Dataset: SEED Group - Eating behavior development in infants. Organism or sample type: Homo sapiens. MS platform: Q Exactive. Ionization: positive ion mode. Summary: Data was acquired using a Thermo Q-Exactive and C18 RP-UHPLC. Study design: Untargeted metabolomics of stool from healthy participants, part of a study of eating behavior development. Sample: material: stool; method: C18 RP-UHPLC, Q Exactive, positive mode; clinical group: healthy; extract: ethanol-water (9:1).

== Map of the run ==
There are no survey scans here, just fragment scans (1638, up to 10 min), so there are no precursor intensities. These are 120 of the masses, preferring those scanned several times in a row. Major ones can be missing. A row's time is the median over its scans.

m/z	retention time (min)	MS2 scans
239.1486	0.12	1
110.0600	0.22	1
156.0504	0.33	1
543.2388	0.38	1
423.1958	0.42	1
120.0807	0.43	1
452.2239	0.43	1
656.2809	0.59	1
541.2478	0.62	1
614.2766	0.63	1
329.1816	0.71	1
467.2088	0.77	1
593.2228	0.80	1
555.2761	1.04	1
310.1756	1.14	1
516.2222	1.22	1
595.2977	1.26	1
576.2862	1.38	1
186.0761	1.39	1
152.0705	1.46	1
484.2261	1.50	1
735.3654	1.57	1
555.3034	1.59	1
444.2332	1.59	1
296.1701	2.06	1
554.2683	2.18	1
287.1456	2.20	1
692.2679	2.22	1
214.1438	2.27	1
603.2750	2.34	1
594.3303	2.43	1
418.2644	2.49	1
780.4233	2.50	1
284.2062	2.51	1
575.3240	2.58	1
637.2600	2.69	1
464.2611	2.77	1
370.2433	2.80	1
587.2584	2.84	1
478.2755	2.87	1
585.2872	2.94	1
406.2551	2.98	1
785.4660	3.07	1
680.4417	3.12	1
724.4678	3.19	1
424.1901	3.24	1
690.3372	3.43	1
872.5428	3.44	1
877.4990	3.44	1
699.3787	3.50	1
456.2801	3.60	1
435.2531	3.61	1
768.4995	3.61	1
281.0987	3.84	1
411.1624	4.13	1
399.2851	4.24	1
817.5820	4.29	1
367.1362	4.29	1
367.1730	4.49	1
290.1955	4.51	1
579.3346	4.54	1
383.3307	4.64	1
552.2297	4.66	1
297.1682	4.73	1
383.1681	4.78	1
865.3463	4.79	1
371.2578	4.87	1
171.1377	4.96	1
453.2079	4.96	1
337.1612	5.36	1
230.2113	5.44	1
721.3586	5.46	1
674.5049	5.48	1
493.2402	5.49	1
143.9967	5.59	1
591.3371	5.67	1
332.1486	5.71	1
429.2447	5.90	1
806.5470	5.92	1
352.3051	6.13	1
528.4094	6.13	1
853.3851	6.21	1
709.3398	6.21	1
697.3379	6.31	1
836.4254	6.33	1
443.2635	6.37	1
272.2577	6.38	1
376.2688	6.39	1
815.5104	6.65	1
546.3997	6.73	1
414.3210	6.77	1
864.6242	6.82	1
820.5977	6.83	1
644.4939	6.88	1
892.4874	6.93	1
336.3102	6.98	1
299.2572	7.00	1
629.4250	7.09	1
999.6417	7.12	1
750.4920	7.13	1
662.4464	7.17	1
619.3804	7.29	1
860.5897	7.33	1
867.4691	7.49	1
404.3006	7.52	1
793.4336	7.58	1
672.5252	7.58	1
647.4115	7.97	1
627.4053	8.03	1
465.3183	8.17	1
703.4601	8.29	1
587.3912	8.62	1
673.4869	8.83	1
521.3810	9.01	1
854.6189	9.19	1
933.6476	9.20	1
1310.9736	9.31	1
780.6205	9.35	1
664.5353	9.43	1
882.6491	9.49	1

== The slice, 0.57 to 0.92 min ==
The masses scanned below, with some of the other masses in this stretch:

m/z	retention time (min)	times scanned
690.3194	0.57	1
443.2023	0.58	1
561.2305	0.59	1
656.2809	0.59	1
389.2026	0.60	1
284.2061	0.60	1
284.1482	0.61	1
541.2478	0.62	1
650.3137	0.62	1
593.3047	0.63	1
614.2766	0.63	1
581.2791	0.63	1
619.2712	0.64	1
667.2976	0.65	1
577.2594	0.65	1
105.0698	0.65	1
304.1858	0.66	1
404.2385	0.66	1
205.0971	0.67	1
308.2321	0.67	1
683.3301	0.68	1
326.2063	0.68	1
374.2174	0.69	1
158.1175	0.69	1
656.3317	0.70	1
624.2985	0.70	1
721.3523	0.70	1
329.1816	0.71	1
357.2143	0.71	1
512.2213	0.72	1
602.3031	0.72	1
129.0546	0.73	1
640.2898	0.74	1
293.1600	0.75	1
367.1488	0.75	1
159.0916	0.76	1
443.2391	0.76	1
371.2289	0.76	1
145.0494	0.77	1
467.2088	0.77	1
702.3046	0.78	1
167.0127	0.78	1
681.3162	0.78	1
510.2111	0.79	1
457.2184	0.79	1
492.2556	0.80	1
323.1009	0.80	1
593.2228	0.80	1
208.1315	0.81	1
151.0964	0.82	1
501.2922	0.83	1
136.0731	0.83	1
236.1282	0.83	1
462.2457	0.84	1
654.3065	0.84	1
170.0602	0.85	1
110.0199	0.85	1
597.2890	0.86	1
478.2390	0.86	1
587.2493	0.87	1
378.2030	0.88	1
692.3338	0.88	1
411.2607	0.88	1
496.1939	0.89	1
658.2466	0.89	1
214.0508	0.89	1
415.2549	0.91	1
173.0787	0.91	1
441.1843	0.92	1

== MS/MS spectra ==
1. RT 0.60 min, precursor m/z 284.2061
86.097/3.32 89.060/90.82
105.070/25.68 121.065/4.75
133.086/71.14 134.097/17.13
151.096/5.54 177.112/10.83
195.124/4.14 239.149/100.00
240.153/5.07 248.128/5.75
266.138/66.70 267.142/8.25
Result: [M+NH4]+ of C12H26O6; best candidate, uncertain: 3,6,9,12,15-Pentaoxaheptadecan-1-ol, CCOCCOCCOCCOCCOCCO. Likely class: Organooxygen compounds.
Chance of each structure for C12H26O6 [M+NH4]+: 3,6,9,12,15-Pentaoxaheptadecan-1-ol, CCOCCOCCOCCOCCOCCO: 51%; none of these: 49%

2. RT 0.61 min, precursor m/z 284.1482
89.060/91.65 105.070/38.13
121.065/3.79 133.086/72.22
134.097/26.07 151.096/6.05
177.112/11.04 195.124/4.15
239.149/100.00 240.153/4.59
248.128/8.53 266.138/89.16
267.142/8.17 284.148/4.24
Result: Assigned product ions: 266.138 C14H20NO4+, 134.097 C9H12N+, 105.070 C8H9+, 89.060 C4H9O2+. Ion C14H22NO5+, likely [M+H]+ of C14H21NO5; structure open.

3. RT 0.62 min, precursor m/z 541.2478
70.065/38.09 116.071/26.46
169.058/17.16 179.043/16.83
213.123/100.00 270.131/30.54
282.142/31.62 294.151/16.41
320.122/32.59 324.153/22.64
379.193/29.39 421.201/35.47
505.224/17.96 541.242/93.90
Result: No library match. No confident formula. By mass alone: 116.071 C5H10NO2+, 70.065 C4H8N+. Often a marker: 70.065 (proline immonium); isomers are possible.

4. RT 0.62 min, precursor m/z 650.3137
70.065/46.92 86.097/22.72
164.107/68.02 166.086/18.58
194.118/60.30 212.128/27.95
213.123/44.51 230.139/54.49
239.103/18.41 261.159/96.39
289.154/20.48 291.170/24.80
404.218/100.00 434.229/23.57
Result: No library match. No confident formula. By mass alone: 166.086 C9H12NO2+, 164.107 C10H14NO+, 86.097 C5H12N+, 70.065 C4H8N+. Often a marker: 86.097 (leucine or isoleucine immonium), 70.065 (proline immonium); isomers are possible.

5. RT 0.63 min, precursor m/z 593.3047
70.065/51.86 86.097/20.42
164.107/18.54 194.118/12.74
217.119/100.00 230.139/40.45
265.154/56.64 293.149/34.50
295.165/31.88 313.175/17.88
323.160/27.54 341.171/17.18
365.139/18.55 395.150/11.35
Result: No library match. No confident formula. By mass alone: 164.107 C10H14NO+, 86.097 C5H12N+, 70.065 C4H8N+. Often a marker: 86.097 (leucine or isoleucine immonium), 70.065 (proline immonium); isomers are possible.

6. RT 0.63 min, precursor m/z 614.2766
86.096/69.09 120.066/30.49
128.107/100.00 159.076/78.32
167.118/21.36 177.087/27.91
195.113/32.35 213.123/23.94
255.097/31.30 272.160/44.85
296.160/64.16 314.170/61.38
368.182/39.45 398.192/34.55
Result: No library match. Candidate ion formulas, none certain: C24H44N3O15+, score 0.10. By mass alone: 167.118 C9H15N2O+, 159.076 C6H11N2O3+, 128.107 C7H14NO+, 120.066 C4H10NO3+, 86.096 C5H12N+. Often a marker: 86.096 (leucine or isoleucine immonium); isomers are possible.

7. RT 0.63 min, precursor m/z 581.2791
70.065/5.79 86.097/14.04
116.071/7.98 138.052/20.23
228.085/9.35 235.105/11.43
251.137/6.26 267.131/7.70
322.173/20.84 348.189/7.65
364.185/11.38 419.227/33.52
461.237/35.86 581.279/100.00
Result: Fragment formulas: 322.173 C14H25N3NaO4+, 138.052 C5H9NNaO2+, 86.097 C5H12N+. Ion C25H42N4NaO10+, likely [M+Na]+ of C25H42N4O10; structure open.

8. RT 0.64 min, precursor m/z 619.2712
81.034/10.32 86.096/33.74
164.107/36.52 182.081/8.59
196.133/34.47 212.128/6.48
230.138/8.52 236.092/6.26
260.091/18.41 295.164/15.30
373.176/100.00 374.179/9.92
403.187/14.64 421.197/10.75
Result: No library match. No confident formula. Mass differences fit C12H20O10 to 295.164. By mass alone: 164.107 C10H14NO+, 86.096 C5H12N+, 81.034 C5H5O+. Often a marker: 86.096 (leucine or isoleucine immonium); isomers are possible.

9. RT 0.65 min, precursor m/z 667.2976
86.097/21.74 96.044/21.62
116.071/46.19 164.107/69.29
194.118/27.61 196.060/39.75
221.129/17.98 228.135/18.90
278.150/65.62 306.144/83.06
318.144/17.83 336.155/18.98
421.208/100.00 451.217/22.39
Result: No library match. No confident formula. By mass alone: 164.107 C10H14NO+, 116.071 C5H10NO2+, 96.044 C5H6NO+, 86.097 C5H12N+. Often a marker: 86.097 (leucine or isoleucine immonium); isomers are possible.

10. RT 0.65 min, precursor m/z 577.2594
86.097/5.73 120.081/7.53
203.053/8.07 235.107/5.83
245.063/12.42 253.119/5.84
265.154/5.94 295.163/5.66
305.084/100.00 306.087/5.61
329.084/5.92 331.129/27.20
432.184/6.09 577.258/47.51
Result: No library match. No confident formula. By mass alone: 120.081 C8H10N+, 86.097 C5H12N+.

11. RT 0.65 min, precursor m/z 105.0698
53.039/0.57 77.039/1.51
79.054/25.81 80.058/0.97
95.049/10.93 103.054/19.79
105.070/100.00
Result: Composition C8H9+; not identified further.

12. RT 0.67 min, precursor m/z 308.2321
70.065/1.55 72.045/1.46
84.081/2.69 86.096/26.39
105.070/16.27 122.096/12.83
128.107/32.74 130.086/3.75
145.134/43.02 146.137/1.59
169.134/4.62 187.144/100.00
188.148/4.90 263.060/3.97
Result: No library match. Candidate ion formulas, none certain: C17H30N3O2+, score 0.55. By mass alone: 145.134 C7H17N2O+, 128.107 C7H14NO+, 122.096 C8H12N+, 105.070 C8H9+, 86.096 C5H12N+. Often a marker: 86.096 (leucine or isoleucine immonium); isomers are possible.

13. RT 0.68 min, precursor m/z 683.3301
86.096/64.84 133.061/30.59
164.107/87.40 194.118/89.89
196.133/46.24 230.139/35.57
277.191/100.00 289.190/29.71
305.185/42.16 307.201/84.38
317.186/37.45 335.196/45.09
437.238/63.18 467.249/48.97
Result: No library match. No confident formula. By mass alone: 164.107 C10H14NO+, 86.096 C5H12N+. Often a marker: 86.096 (leucine or isoleucine immonium); isomers are possible.

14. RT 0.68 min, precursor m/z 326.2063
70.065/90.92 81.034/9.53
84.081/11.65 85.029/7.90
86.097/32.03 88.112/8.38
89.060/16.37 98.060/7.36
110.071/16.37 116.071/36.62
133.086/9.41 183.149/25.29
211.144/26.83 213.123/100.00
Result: [M+H]+ of C16H27N3O4; a weak lead is Ile-Pro-Pro, CCC(C)C(N)C(=O)N1CCCC1C(=O)N1CCCC1C(=O)O or something close to it.

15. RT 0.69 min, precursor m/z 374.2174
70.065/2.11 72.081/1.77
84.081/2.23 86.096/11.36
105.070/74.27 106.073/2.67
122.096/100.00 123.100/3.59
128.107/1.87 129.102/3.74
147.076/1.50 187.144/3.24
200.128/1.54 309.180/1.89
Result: Tentative composition C18H32NO7+. The call may need more than this one scan.

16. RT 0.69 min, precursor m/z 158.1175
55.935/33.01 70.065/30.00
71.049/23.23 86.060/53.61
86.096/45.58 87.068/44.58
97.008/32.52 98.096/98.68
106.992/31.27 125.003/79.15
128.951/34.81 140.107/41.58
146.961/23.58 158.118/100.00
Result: Assigned product ions: 98.096 C6H12N+, 86.096 C5H12N+, 86.060 C4H8NO+. Ion C8H16NO2+, likely [M+H]+ of C8H15NO2; structure open.

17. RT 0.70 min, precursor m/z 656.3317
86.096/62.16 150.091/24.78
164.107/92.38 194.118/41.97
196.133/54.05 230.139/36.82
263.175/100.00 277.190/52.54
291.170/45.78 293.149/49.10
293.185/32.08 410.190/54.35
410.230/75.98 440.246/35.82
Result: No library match. No confident formula. By mass alone: 164.107 C10H14NO+, 150.091 C9H12NO+, 86.096 C5H12N+. Often a marker: 86.096 (leucine or isoleucine immonium); isomers are possible.

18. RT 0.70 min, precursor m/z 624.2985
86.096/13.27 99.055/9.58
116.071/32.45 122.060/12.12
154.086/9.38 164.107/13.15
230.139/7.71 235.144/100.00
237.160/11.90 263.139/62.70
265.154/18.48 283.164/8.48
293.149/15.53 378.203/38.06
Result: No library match. No confident formula. By mass alone: 164.107 C10H14NO+, 122.060 C7H8NO+, 116.071 C5H10NO2+, 99.055 C4H7N2O+, 86.096 C5H12N+.

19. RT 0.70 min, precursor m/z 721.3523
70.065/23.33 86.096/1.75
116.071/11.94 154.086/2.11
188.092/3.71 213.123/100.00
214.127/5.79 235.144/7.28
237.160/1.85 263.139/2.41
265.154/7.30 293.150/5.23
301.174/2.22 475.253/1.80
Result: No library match. No confident formula. By mass alone: 116.071 C5H10NO2+, 70.065 C4H8N+. Often a marker: 70.065 (proline immonium); isomers are possible.

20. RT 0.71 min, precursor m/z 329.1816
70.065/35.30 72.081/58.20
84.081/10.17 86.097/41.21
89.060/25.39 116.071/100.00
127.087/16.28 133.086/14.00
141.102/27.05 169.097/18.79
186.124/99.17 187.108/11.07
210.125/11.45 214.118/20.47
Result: [M+H]+ of C14H24N4O5; a weak lead is Asn-Val-Pro, CC(C)C(NC(=O)C(N)CC(N)=O)C(=O)N1CCCC1C(=O)O or something close to it.
Chance of each structure for C14H24N4O5 [M+H]+: Asn-Val-Pro, CC(C)C(NC(=O)C(N)CC(N)=O)C(=O)N1CCCC1C(=O)O: 41%; none of these: 59%

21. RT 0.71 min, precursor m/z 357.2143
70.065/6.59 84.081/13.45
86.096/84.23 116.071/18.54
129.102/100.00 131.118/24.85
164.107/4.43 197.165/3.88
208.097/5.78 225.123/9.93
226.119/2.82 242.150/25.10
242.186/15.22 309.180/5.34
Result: [M+H]+ of C16H28N4O5; a weak lead is Ile-Gln-Pro, CCC(C)C(N)C(=O)NC(CCC(N)=O)C(=O)N1CCCC1C(=O)O or something close to it.

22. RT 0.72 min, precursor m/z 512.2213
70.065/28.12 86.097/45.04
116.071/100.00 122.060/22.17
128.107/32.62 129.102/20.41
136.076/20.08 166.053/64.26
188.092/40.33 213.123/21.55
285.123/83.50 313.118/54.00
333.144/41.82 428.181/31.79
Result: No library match. Candidate ion formulas, none certain: C27H34N3O5S+, score 0.20. By mass alone: 128.107 C7H14NO+, 122.060 C7H8NO+, 116.071 C5H10NO2+, 86.097 C5H12N+, 70.065 C4H8N+. Often a marker: 86.097 (leucine or isoleucine immonium), 70.065 (proline immonium); isomers are possible.

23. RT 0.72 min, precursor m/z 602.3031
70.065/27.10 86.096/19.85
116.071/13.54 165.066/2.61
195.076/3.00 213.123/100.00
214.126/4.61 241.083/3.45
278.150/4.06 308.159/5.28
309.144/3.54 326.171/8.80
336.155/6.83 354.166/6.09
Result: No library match. No confident formula. By mass alone: 116.071 C5H10NO2+, 86.096 C5H12N+, 70.065 C4H8N+. Often a marker: 86.096 (leucine or isoleucine immonium), 70.065 (proline immonium); isomers are possible.

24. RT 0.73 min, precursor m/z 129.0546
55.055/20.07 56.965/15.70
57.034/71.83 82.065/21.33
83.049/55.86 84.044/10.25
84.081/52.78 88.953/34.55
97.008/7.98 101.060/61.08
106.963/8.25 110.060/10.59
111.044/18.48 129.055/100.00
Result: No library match. No confident formula. Mass differences fit H2O to 111.044, CO to 101.060, CH2O2 to 83.049, C2H2O3 to 55.055. By mass alone: 111.044 C6H7O2+, 101.060 C5H9O2+, 83.049 C5H7O+, 57.034 C3H5O+, 55.055 C4H7+.

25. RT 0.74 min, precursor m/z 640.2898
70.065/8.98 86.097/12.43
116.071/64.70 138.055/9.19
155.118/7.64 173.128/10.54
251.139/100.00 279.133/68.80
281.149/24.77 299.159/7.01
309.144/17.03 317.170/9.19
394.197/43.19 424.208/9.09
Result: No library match. Candidate ion formulas, none certain: C30H46N3O10S+, score 0.12. By mass alone: 173.128 C8H17N2O2+, 138.055 C7H8NO2+, 116.071 C5H10NO2+, 86.097 C5H12N+, 70.065 C4H8N+.

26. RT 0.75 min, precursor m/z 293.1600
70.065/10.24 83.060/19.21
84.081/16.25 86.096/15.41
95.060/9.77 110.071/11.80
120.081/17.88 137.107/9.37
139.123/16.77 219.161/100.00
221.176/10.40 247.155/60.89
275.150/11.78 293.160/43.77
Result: Ion C14H21N4O3+, likely [M+H]+ of C14H20N4O3; structure open.

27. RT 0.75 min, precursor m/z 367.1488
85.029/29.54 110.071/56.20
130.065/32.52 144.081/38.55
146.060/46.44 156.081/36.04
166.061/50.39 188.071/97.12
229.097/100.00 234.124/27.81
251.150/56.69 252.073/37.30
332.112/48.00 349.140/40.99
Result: Likely 1-beta-D-Glucopyranosyl-L-tryptophan, NC(Cc1cn(C2OC(CO)C(O)C(O)C2O)c2ccccc12)C(=O)O or a close isomer (C17H22N2O7, [M+H]+).
Chance of each structure for C17H22N2O7 [M+H]+: 1-beta-D-Glucopyranosyl-L-tryptophan, NC(Cc1cn(C2OC(CO)C(O)C(O)C2O)c2ccccc12)C(=O)O: 36%; Tryptophan 2-C-mannoside, NC(Cc1c(C2OC(CO)C(O)C(O)C2O)[nH]c2ccccc12)C(=O)O: 5%; none of these: 59%

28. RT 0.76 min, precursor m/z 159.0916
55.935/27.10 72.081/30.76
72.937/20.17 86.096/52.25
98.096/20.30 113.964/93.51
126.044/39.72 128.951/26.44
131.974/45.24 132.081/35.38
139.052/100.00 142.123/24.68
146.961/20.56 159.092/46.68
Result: Composition C10H11N2+; not identified further. A better scan would help confirm this. Much of the strong signal is not assigned to this ion.

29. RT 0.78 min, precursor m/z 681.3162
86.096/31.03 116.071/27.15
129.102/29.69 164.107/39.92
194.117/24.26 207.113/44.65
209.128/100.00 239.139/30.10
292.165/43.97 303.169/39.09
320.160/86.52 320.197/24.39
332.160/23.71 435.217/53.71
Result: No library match. No confident formula. By mass alone: 164.107 C10H14NO+, 129.102 C6H13N2O+, 116.071 C5H10NO2+, 86.096 C5H12N+. Often a marker: 86.096 (leucine or isoleucine immonium); isomers are possible.

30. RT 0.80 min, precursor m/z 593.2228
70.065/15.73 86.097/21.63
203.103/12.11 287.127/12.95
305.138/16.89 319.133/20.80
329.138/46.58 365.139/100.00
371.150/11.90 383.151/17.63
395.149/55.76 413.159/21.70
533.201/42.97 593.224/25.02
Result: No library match. No confident formula. Mass differences fit C2H4O2 to 533.201, C6H12O6 to 413.159. By mass alone: 86.097 C5H12N+, 70.065 C4H8N+. Often a marker: 86.097 (leucine or isoleucine immonium), 70.065 (proline immonium); isomers are possible.

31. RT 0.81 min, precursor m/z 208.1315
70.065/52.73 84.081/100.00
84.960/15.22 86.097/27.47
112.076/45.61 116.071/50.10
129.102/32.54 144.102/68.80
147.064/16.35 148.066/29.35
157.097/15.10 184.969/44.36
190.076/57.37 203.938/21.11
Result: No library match. No confident formula. By mass alone: 144.102 C7H14NO2+, 116.071 C5H10NO2+, 112.076 C6H10NO+, 84.081 C5H10N+, 70.065 C4H8N+. Often a marker: 84.081 (lysine or pipecolate immonium), 70.065 (proline immonium); isomers are possible.

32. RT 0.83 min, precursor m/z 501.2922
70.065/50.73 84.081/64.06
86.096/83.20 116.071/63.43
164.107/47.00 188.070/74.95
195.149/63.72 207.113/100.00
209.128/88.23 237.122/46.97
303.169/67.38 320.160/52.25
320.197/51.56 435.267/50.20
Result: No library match. No confident formula. By mass alone: 164.107 C10H14NO+, 116.071 C5H10NO2+, 86.096 C5H12N+, 84.081 C5H10N+, 70.065 C4H8N+. Often a marker: 86.096 (leucine or isoleucine immonium), 84.081 (lysine or pipecolate immonium), 70.065 (proline immonium); isomers are possible.

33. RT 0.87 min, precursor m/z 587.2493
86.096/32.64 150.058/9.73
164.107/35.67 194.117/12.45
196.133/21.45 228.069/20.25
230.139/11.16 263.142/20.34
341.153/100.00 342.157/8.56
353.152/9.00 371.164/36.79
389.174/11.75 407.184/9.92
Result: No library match. Candidate ion formulas, none certain: C32H35N4O7+, score 0.10. By mass alone: 164.107 C10H14NO+, 86.096 C5H12N+. Often a marker: 86.096 (leucine or isoleucine immonium); isomers are possible.

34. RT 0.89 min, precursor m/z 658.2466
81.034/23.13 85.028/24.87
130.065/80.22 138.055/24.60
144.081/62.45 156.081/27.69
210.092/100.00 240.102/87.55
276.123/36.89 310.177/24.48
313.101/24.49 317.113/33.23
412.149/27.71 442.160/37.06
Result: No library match. No confident formula. By mass alone: 156.081 C11H10N+, 144.081 C10H10N+, 138.055 C7H8NO2+, 130.065 C9H8N+, 85.028 C4H5O2+. Often a marker: 130.065 (indole methylene); isomers are possible.

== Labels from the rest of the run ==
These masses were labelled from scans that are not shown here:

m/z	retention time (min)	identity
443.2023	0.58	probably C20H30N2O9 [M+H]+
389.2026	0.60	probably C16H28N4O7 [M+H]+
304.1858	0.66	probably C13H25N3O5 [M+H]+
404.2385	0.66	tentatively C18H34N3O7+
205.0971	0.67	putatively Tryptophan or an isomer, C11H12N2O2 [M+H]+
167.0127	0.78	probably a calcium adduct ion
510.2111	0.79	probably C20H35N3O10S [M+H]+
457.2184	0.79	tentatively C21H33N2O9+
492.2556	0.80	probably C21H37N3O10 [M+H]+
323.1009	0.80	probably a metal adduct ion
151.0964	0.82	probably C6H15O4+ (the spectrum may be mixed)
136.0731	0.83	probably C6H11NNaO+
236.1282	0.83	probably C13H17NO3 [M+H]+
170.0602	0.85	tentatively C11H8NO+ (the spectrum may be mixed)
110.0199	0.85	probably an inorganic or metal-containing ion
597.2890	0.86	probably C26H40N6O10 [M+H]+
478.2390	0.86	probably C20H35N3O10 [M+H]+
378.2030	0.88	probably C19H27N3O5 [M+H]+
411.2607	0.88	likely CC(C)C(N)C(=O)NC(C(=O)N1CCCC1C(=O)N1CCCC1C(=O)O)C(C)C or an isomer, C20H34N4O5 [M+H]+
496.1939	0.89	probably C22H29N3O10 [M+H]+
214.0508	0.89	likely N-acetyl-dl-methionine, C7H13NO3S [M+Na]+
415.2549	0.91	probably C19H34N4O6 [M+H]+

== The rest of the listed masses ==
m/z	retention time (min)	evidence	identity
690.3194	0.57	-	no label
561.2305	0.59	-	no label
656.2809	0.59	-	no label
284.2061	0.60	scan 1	tentatively 3,6,9,12,15-Pentaoxaheptadecan-1-ol, C12H26O6 [M+NH4]+, usually a lab contaminant
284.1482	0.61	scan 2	probably C14H21NO5 [M+H]+
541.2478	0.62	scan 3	no label
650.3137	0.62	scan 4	no label
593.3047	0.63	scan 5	no label
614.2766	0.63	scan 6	no label
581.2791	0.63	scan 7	probably C25H42N4O10 [M+Na]+
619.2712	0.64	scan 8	no label
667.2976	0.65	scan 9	no label
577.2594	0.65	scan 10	no label
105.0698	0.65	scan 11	probably C8H9+
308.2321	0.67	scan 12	no label
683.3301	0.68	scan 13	no label
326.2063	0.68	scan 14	tentatively Ile-Pro-Pro or an isomer, C16H27N3O4 [M+H]+
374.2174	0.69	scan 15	tentatively C18H32NO7+
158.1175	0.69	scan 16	probably C8H15NO2 [M+H]+
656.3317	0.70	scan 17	no label
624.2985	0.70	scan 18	no label
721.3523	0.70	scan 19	no label
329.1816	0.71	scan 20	tentatively Asn-Val-Pro or an isomer, C14H24N4O5 [M+H]+
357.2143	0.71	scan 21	tentatively Ile-Gln-Pro or an isomer, C16H28N4O5 [M+H]+
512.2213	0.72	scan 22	no label
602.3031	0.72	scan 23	no label
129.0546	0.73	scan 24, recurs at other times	no label (perhaps background, or a peak's tail)
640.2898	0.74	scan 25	no label
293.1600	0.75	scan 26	probably C14H20N4O3 [M+H]+
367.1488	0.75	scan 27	likely 1-beta-D-Glucopyranosyl-L-tryptophan or an isomer, C17H22N2O7 [M+H]+
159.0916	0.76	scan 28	probably C10H11N2+ (the spectrum may be mixed)
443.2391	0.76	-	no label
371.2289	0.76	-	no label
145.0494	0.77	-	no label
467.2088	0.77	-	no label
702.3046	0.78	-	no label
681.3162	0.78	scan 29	no label
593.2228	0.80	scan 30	no label
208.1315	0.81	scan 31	no label
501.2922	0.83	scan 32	no label
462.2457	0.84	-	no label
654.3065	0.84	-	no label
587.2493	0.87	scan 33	no label
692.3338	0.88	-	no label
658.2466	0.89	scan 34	no label
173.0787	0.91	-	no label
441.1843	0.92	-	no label